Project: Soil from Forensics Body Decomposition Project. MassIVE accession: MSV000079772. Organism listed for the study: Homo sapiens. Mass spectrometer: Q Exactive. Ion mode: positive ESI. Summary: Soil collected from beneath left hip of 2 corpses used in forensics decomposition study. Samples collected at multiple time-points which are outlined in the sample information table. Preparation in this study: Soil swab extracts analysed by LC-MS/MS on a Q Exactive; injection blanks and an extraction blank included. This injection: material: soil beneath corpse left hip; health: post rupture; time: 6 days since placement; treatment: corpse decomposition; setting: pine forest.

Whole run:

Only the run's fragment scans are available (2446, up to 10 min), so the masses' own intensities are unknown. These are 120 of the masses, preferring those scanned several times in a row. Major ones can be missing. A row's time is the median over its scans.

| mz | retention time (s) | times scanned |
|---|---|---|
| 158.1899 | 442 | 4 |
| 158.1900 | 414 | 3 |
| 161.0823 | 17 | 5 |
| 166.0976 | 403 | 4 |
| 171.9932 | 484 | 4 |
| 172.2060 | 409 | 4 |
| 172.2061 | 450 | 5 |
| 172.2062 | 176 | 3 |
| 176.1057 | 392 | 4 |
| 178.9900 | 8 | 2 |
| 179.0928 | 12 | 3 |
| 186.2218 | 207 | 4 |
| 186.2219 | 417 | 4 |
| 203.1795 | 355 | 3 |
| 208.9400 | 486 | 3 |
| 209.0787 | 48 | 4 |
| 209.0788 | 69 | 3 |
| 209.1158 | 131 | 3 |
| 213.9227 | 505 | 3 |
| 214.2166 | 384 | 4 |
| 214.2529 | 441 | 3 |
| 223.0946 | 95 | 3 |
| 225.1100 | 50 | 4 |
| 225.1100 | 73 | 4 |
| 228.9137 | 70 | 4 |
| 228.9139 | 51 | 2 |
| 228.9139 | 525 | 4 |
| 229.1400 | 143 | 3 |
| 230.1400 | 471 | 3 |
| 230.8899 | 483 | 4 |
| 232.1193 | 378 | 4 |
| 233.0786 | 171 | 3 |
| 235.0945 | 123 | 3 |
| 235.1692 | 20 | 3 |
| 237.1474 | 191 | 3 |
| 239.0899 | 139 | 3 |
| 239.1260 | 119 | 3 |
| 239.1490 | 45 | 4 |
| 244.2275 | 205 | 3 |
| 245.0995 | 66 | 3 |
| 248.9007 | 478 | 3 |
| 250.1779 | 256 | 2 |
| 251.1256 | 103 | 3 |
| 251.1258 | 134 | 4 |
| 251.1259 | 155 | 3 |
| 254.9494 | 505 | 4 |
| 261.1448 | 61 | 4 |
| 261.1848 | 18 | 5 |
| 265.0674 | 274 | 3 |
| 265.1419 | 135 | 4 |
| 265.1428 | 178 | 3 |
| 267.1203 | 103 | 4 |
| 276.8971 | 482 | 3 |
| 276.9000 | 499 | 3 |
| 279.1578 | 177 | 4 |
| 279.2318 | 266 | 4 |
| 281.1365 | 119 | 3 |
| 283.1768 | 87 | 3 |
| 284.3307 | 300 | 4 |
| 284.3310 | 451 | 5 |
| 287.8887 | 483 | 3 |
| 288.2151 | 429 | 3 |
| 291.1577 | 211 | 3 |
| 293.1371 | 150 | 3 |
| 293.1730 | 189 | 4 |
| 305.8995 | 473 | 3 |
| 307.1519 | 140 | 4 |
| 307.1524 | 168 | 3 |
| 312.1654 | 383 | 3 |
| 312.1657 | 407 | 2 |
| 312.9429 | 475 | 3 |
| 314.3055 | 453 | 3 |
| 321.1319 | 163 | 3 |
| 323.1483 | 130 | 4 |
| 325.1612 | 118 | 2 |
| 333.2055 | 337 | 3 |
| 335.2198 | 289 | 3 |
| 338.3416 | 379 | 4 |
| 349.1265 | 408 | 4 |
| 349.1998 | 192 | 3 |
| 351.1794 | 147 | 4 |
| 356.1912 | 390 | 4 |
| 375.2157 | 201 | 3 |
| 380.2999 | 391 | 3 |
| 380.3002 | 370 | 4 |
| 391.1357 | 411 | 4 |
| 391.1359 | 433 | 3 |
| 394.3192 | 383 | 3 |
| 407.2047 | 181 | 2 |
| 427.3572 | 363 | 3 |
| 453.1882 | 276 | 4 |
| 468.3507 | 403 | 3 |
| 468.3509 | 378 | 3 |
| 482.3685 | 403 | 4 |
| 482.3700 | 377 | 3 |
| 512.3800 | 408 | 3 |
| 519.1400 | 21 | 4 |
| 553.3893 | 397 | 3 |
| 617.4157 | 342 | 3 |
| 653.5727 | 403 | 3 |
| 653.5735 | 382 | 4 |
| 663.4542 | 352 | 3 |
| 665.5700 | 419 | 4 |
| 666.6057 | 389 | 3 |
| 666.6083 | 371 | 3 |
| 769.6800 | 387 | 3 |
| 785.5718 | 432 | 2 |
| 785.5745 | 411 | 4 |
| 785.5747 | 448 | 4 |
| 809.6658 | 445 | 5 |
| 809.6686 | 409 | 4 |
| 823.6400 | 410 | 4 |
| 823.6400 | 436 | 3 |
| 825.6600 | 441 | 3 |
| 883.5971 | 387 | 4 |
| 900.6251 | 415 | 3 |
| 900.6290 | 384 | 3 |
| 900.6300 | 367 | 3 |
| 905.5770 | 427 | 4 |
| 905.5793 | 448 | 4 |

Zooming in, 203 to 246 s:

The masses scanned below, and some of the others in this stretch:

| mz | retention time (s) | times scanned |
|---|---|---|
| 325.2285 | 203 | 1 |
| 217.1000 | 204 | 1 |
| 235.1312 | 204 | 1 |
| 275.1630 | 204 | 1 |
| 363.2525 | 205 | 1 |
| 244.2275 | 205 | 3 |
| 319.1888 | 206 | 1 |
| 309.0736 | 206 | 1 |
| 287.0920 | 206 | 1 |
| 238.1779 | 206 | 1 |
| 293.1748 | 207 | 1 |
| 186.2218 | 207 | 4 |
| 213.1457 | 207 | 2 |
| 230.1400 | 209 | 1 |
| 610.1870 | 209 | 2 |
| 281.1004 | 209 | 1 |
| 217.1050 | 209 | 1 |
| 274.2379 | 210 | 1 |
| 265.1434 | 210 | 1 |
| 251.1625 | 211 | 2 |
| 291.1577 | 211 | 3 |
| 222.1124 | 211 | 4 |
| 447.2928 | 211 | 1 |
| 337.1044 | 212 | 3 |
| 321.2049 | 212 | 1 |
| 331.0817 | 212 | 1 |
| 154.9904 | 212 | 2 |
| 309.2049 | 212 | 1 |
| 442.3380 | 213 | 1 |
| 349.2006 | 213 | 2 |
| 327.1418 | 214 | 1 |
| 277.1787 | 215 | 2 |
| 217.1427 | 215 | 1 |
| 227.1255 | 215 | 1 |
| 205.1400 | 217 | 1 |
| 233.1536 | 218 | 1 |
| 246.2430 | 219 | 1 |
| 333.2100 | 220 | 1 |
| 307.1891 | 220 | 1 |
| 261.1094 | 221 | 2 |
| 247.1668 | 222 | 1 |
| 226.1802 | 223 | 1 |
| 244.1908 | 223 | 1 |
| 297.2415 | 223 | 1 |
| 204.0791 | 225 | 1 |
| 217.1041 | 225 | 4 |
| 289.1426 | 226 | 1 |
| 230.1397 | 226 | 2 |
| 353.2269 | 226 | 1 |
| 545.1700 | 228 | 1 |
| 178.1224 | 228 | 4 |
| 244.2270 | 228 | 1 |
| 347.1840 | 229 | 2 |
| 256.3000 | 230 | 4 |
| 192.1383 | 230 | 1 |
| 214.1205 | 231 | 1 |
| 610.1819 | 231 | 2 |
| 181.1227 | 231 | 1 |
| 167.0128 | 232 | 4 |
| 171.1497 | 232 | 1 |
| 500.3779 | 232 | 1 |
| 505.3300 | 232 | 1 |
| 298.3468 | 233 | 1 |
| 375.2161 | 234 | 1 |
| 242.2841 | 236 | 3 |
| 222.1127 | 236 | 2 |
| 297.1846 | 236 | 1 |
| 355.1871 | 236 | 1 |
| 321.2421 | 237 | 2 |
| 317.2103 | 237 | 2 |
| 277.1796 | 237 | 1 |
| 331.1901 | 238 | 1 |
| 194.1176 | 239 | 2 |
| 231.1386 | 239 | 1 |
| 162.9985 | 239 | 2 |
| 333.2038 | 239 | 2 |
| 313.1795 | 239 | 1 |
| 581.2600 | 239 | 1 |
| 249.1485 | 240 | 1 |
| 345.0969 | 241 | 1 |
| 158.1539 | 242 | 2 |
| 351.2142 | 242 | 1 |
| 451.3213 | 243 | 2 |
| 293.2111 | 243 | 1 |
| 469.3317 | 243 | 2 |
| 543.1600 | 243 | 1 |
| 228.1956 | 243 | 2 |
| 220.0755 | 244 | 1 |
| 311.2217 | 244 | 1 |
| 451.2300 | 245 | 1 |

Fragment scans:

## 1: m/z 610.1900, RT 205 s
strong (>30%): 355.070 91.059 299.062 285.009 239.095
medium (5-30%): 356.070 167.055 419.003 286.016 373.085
Reads as siloxane background ion. (p = 0.95)

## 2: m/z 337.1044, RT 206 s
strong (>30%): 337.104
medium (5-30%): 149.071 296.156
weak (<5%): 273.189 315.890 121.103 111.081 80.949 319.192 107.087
Ion formula probably C18H18NaO5+. This scan alone may not settle the call.

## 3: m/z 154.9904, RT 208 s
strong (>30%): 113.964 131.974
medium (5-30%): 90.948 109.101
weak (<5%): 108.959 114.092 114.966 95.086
Probably not a sample metabolite as such: iron adduct ion, FeC4H7N2O+. (p = 0.92)

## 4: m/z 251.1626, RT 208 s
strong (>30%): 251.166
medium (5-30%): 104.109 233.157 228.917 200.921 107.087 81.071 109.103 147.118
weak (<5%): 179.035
Ion formula probably C15H23O3+. This scan alone may not settle the call.

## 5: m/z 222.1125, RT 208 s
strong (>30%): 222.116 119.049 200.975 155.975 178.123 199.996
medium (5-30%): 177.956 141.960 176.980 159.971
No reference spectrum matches. No formula scored well. Losses from the precursor: CO2 to 178.123.

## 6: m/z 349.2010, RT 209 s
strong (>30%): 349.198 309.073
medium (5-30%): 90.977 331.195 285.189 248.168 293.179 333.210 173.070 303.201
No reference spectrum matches. No formula scored well.

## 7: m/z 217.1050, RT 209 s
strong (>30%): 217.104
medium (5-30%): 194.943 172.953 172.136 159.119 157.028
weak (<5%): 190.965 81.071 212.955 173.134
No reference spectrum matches. No formula scored well.

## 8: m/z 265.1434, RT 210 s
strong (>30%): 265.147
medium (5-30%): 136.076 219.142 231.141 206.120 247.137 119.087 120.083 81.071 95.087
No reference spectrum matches. No formula scored well.

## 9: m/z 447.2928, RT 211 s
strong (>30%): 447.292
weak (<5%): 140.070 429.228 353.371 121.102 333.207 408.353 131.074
Composition C21H44NaO8+; not identified further. This ion alone may not settle the call.

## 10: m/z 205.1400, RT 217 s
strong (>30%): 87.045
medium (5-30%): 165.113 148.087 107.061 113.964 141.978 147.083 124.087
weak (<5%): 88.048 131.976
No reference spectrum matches. No formula scored well.

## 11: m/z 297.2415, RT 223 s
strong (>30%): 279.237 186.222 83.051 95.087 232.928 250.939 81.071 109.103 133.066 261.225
Ion formula probably C18H33O3+. This ion alone may not settle the call. Some main peaks are unassigned, so the spectrum may be mixed.

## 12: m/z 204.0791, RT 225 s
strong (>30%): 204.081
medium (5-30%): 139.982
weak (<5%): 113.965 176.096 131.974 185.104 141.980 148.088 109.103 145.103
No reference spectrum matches. No formula scored well.

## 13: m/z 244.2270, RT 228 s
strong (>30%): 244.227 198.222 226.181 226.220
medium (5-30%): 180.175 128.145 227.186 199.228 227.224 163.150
Composition C14H30NO2+; not identified further. This scan alone may not settle the call.

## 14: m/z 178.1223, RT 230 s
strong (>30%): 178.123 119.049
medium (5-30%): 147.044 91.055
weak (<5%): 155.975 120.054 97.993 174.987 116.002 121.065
Composition C11H16NO+; not identified further. (p = 1.00).
Assigned peaks: 91.055: C7H7+; 119.049: C8H7O+; 121.065: C8H9O+; 178.123: precursor

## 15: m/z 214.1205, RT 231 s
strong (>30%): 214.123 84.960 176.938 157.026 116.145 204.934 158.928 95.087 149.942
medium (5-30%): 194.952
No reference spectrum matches. No formula scored well.

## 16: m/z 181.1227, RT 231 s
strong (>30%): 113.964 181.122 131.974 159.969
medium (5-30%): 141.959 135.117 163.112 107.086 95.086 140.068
Composition C11H17O2+; not identified further. This scan alone may not settle the call. Some main peaks are unassigned, so the spectrum may be mixed.

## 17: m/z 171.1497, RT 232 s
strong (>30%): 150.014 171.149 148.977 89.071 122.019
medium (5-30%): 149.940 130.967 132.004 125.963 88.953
Ion formula probably C9H19N2O+. The call may need more than this one scan. Some main peaks are unassigned, so the spectrum may be mixed.

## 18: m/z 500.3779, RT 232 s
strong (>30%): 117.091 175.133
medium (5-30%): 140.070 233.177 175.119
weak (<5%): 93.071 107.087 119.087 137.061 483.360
Likely PPG (8), CC(O)COC(C)COC(C)COC(C)COC(C)COC(C)COC(C)COC(C)CO (C24H50O9, [M+NH4]+). (p = 0.73). Likely class: Organooxygen compounds.
Assigned peaks: 93.071: C7H9+; 117.091: C6H13O2+; 175.133: C9H19O3+; 233.177: C12H25O4+
Possible structures for C24H50O9 [M+NH4]+ (probability): PPG (8), CC(O)COC(C)COC(C)COC(C)COC(C)COC(C)COC(C)COC(C)CO 73%; OCCCOCCCOCCCOCCCOCCCOCCCOCCCOCCCO 5%; CC(O)COC(C)COC(C)COC(C)COCC(C)OCC(C)OCC(C)OCC(C)O 4%; not listed 18%

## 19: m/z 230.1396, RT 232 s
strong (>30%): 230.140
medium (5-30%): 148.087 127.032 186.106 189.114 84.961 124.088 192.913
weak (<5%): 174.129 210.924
Ion formula probably C12H16N5+. The call may need more than this one scan.

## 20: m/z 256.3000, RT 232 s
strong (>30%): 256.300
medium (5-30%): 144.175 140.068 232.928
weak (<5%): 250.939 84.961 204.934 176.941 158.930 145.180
Composition C17H38N+; not identified further. This scan alone may not settle the call.

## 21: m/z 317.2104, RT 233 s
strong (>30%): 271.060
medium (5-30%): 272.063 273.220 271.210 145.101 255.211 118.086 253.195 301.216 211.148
Composition C20H29O3+; not identified further. Some main peaks are unassigned, so the spectrum may be mixed.

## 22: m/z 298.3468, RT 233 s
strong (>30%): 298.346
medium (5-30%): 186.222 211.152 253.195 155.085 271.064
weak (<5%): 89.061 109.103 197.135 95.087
Ion formula probably C20H44N+. This scan alone may not settle the call.

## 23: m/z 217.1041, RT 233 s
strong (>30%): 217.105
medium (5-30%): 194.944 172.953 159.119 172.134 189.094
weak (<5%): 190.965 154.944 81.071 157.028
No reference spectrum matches. No formula scored well.

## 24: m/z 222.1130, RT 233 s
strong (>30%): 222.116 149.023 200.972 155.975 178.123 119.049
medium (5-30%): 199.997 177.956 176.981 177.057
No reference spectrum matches. No formula scored well. Losses from the precursor: CO2 to 178.123.

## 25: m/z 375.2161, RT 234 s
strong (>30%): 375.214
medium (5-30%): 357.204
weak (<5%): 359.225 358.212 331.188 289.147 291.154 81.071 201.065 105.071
Ion C20H32NaO5+, likely [M+Na]+ of C20H32O5; structure open. This scan alone may not settle the call. (p = 0.71).
Assigned peaks: 105.071: C8H9+; 331.188: C18H28NaO4+; 357.204: C20H30NaO4+; 358.212: C20H31NaO4+•; 375.214: precursor
Possible structures for C20H32O5 [M+Na]+ (probability): Thromboxane A2, CCCCCC(O)C=CC1OC2CC(O2)C1CC=CCCCC(=O)O 13%; not listed 87%

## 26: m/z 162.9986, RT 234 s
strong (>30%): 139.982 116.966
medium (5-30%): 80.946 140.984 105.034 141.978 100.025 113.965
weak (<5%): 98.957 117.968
Reads as inorganic or metal-containing ion. (p = 0.80)

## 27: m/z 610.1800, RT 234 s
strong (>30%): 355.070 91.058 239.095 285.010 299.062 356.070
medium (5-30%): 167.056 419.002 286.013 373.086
Reads as siloxane background ion. (p = 0.95)

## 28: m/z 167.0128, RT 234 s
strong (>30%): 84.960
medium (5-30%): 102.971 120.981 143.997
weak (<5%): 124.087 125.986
Reads as inorganic or metal-containing ion. (p = 0.80)

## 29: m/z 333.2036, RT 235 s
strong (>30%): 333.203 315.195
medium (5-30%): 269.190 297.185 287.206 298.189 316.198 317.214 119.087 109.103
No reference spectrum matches. No formula scored well. Losses from the precursor: H2O to 315.195, 2 H2O to 297.185.

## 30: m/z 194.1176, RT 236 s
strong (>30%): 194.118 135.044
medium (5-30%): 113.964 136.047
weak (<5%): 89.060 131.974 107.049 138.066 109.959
Composition C11H16NO2+; not identified further. (p = 0.99).
Assigned peaks: 107.049: C7H7O+; 135.044: C8H7O2+; 194.118: precursor

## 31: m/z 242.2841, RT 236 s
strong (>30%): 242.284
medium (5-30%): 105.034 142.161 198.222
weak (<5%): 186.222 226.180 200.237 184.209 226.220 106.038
Composition C16H36N+; not identified further.

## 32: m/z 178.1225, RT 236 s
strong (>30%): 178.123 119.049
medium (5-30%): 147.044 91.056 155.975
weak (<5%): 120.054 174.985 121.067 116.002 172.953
Composition C11H16NO+; not identified further. (p = 1.00).
Assigned peaks: 119.049: C8H7O+; 178.123: precursor

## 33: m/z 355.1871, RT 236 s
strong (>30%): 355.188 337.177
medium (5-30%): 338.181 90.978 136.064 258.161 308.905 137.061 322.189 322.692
Ion C20H28NaO4+, likely [M+Na]+ of C20H28O4; structure open. (p = 0.86).
Assigned peaks: 137.061: C8H9O2+; 337.177: C20H26NaO3+; 355.188: precursor

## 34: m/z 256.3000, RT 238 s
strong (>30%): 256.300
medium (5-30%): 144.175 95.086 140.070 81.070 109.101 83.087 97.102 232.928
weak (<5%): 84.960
Composition C17H38N+; not identified further.

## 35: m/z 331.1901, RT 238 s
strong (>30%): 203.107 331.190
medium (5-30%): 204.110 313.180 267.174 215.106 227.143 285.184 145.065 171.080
Tentatively 15-Hydroxy-7-oxodehydroabietic acid, CC(C)(O)c1ccc2c(c1)C(=O)CC1C(C)(C(=O)O)CCCC21C (C20H26O4, [M+H]+). (p = 0.61). Likely class: Prenol lipids.
Assigned peaks: 145.065: C10H9O+; 171.080: C12H11O+; 203.107: C13H15O2+; 215.106: C14H15O2+; 227.143: C16H19O+; 267.174: C19H23O+; 285.184: C19H25O2+; 313.180: C20H25O3+; 331.190: precursor
Possible structures for C20H26O4 [M+H]+ (probability): 15-Hydroxy-7-oxodehydroabietic acid, CC(C)(O)c1ccc2c(c1)C(=O)CC1C(C)(C(=O)O)CCCC21C 61%; not listed 39%

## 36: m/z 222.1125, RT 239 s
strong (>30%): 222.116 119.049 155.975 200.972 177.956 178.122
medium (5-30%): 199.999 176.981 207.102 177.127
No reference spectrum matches. No formula scored well. Losses from the precursor: CO2 to 178.122.

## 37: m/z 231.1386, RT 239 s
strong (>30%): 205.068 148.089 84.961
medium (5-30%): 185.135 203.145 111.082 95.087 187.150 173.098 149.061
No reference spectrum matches. No formula scored well. Losses from the precursor: CO2 to 187.150. Low-mass fragments fit 111.082 C7H11O+.

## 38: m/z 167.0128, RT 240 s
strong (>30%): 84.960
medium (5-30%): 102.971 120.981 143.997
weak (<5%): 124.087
Reads as inorganic or metal-containing ion. (p = 0.80)

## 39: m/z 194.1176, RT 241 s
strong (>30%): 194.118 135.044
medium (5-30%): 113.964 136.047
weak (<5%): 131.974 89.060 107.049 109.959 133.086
Composition C11H16NO2+; not identified further. (p = 0.99).
Assigned peaks: 107.049: C7H7O+; 135.044: C8H7O2+; 194.118: precursor

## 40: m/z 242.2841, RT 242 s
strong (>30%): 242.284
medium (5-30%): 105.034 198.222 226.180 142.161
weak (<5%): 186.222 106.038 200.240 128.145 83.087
Composition C16H36N+; not identified further.

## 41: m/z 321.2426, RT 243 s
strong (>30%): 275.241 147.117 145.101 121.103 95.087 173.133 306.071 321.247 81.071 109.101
Ion C20H33O3+, likely [M+H]+ of C20H32O3; structure open.

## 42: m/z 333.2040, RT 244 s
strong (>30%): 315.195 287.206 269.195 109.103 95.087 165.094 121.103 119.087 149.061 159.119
Comes out with scan 33, and the two masses fit one molecule, C20H28O4, as [M+Na]+ there and [M+H]+ here. Going by this scan only: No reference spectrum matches. No formula scored well. Losses from the precursor: H2O to 315.195.

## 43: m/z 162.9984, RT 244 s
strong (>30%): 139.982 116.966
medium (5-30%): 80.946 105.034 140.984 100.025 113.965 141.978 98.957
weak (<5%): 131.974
Reads as inorganic or metal-containing ion. (p = 0.80)

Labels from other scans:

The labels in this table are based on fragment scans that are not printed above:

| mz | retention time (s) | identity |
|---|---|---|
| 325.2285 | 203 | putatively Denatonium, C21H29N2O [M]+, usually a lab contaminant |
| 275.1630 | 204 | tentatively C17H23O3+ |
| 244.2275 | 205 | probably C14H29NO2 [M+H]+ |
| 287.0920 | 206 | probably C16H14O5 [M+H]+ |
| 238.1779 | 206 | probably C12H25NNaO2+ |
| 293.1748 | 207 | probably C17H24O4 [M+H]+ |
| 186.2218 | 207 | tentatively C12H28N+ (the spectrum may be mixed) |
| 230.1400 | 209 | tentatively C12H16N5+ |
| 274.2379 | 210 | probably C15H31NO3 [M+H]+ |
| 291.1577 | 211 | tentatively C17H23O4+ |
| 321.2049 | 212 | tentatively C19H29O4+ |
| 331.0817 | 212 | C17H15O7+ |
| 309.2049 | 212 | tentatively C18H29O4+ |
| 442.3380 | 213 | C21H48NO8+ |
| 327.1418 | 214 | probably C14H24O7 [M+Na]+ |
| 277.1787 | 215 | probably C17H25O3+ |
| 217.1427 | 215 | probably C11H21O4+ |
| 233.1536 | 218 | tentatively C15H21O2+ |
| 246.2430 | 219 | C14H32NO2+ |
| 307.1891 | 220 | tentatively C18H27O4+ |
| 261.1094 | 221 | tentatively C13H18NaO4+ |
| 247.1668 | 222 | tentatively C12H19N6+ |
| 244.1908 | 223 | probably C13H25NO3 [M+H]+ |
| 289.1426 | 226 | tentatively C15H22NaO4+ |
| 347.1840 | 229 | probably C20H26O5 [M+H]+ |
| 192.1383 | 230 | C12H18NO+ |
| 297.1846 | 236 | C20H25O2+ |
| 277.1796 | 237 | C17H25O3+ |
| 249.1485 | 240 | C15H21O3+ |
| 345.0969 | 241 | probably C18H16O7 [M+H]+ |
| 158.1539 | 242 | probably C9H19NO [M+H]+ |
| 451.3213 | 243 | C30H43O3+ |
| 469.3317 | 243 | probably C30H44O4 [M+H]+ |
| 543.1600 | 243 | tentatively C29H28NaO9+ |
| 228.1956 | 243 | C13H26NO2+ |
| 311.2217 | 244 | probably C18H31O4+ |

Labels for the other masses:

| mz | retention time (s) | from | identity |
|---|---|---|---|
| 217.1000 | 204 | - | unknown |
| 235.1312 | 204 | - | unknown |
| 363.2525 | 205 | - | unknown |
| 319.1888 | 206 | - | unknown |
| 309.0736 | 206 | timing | probably [M+Na]+ of the molecule that gives 287.0920 (C16H14O5) |
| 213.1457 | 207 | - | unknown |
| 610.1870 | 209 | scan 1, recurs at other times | probably a siloxane background ion (perhaps background, or a peak's tail) |
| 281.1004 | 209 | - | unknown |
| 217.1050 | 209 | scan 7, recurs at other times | unknown (perhaps background, or a peak's tail) |
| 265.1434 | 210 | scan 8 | unknown |
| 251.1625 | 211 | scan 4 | tentatively C15H23O3+ |
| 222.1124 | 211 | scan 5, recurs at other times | unknown (perhaps background, or a peak's tail) |
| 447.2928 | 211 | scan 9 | probably C21H44NaO8+ |
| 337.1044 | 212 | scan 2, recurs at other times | tentatively C18H18NaO5+ (perhaps background, or a peak's tail) |
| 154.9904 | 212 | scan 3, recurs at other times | probably an iron adduct ion (perhaps background, or a peak's tail) |
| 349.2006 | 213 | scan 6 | unknown |
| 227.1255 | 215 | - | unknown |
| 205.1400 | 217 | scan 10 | unknown |
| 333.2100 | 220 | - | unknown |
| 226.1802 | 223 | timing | probably [M+H-H2O]+ of the molecule that gives 244.1908 (C13H25NO3) |
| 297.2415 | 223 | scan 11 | tentatively C18H33O3+ (the spectrum may be mixed) |
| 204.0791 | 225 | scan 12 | unknown |
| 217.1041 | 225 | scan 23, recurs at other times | unknown (perhaps background, or a peak's tail) |
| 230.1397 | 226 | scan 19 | tentatively C12H16N5+ |
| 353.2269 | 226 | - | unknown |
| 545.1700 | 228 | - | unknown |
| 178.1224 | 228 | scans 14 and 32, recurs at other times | C11H16NO+ (perhaps background, or a peak's tail) |
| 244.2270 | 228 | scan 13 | probably C14H30NO2+ |
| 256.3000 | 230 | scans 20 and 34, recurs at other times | probably C17H38N+ (perhaps background, or a peak's tail) |
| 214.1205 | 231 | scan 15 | unknown |
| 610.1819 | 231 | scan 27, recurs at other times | probably a siloxane background ion (perhaps background, or a peak's tail) |
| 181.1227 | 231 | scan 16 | probably C11H17O2+ (the spectrum may be mixed) |
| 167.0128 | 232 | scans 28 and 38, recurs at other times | probably an inorganic or metal-containing ion (perhaps background, or a peak's tail) |
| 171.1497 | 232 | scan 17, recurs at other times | tentatively C9H19N2O+ (the spectrum may be mixed) (perhaps background, or a peak's tail) |
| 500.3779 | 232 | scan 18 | likely PPG (8), C24H50O9 [M+NH4]+, usually a lab contaminant |
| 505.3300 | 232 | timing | probably [M+Na]+ of the molecule that gives 500.3779 (likely PPG (8)), usually a lab contaminant |
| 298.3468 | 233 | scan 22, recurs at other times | tentatively C20H44N+ (perhaps background, or a peak's tail) |
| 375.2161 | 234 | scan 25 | probably C20H32O5 [M+Na]+ |
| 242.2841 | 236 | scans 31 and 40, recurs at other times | probably C16H36N+ (perhaps background, or a peak's tail) |
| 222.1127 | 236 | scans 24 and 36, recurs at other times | unknown (perhaps background, or a peak's tail) |
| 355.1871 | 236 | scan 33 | probably C20H28O4 [M+Na]+ |
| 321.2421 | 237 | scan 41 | probably C20H32O3 [M+H]+ |
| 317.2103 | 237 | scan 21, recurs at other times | probably C20H29O3+ (the spectrum may be mixed) (perhaps background, or a peak's tail) |
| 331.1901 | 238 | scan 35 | tentatively 15-Hydroxy-7-oxodehydroabietic acid, C20H26O4 [M+H]+ |
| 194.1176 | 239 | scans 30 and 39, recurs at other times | C11H16NO2+ (perhaps background, or a peak's tail) |
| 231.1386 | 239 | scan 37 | unknown |
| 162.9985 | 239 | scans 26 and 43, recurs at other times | probably an inorganic or metal-containing ion (perhaps background, or a peak's tail) |
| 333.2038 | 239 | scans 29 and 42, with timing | probably [M+H]+ of the molecule that gives 355.1871 (C20H28O4) |
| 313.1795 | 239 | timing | probably [M+H-H2O]+ of the molecule that gives 331.1901 (tentatively 15-Hydroxy-7-oxodehydroabietic acid) |
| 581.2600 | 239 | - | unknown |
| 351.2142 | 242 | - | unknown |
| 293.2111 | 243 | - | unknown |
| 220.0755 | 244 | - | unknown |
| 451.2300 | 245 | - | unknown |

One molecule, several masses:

- At 206 s, 2 masses probably come from one molecule, C16H14O5: 287.0920 [M+H]+ and 309.0736 [M+Na]+.
- At 223 s, 2 masses probably come from one molecule, C13H25NO3: 244.1908 [M+H]+ and 226.1802 [M+H-H2O]+.
- At 232 s, 2 masses probably come from one molecule, likely PPG (8) (C24H50O9), usually a lab contaminant: 500.3779 [M+NH4]+ and 505.3300 [M+Na]+.
- At 236 s, 2 masses probably come from one molecule, C20H28O4: 355.1871 [M+Na]+ and 333.2038 [M+H]+.
- At 238 s, 2 masses probably come from one molecule, tentatively 15-Hydroxy-7-oxodehydroabietic acid (C20H26O4): 331.1901 [M+H]+ and 313.1795 [M+H-H2O]+.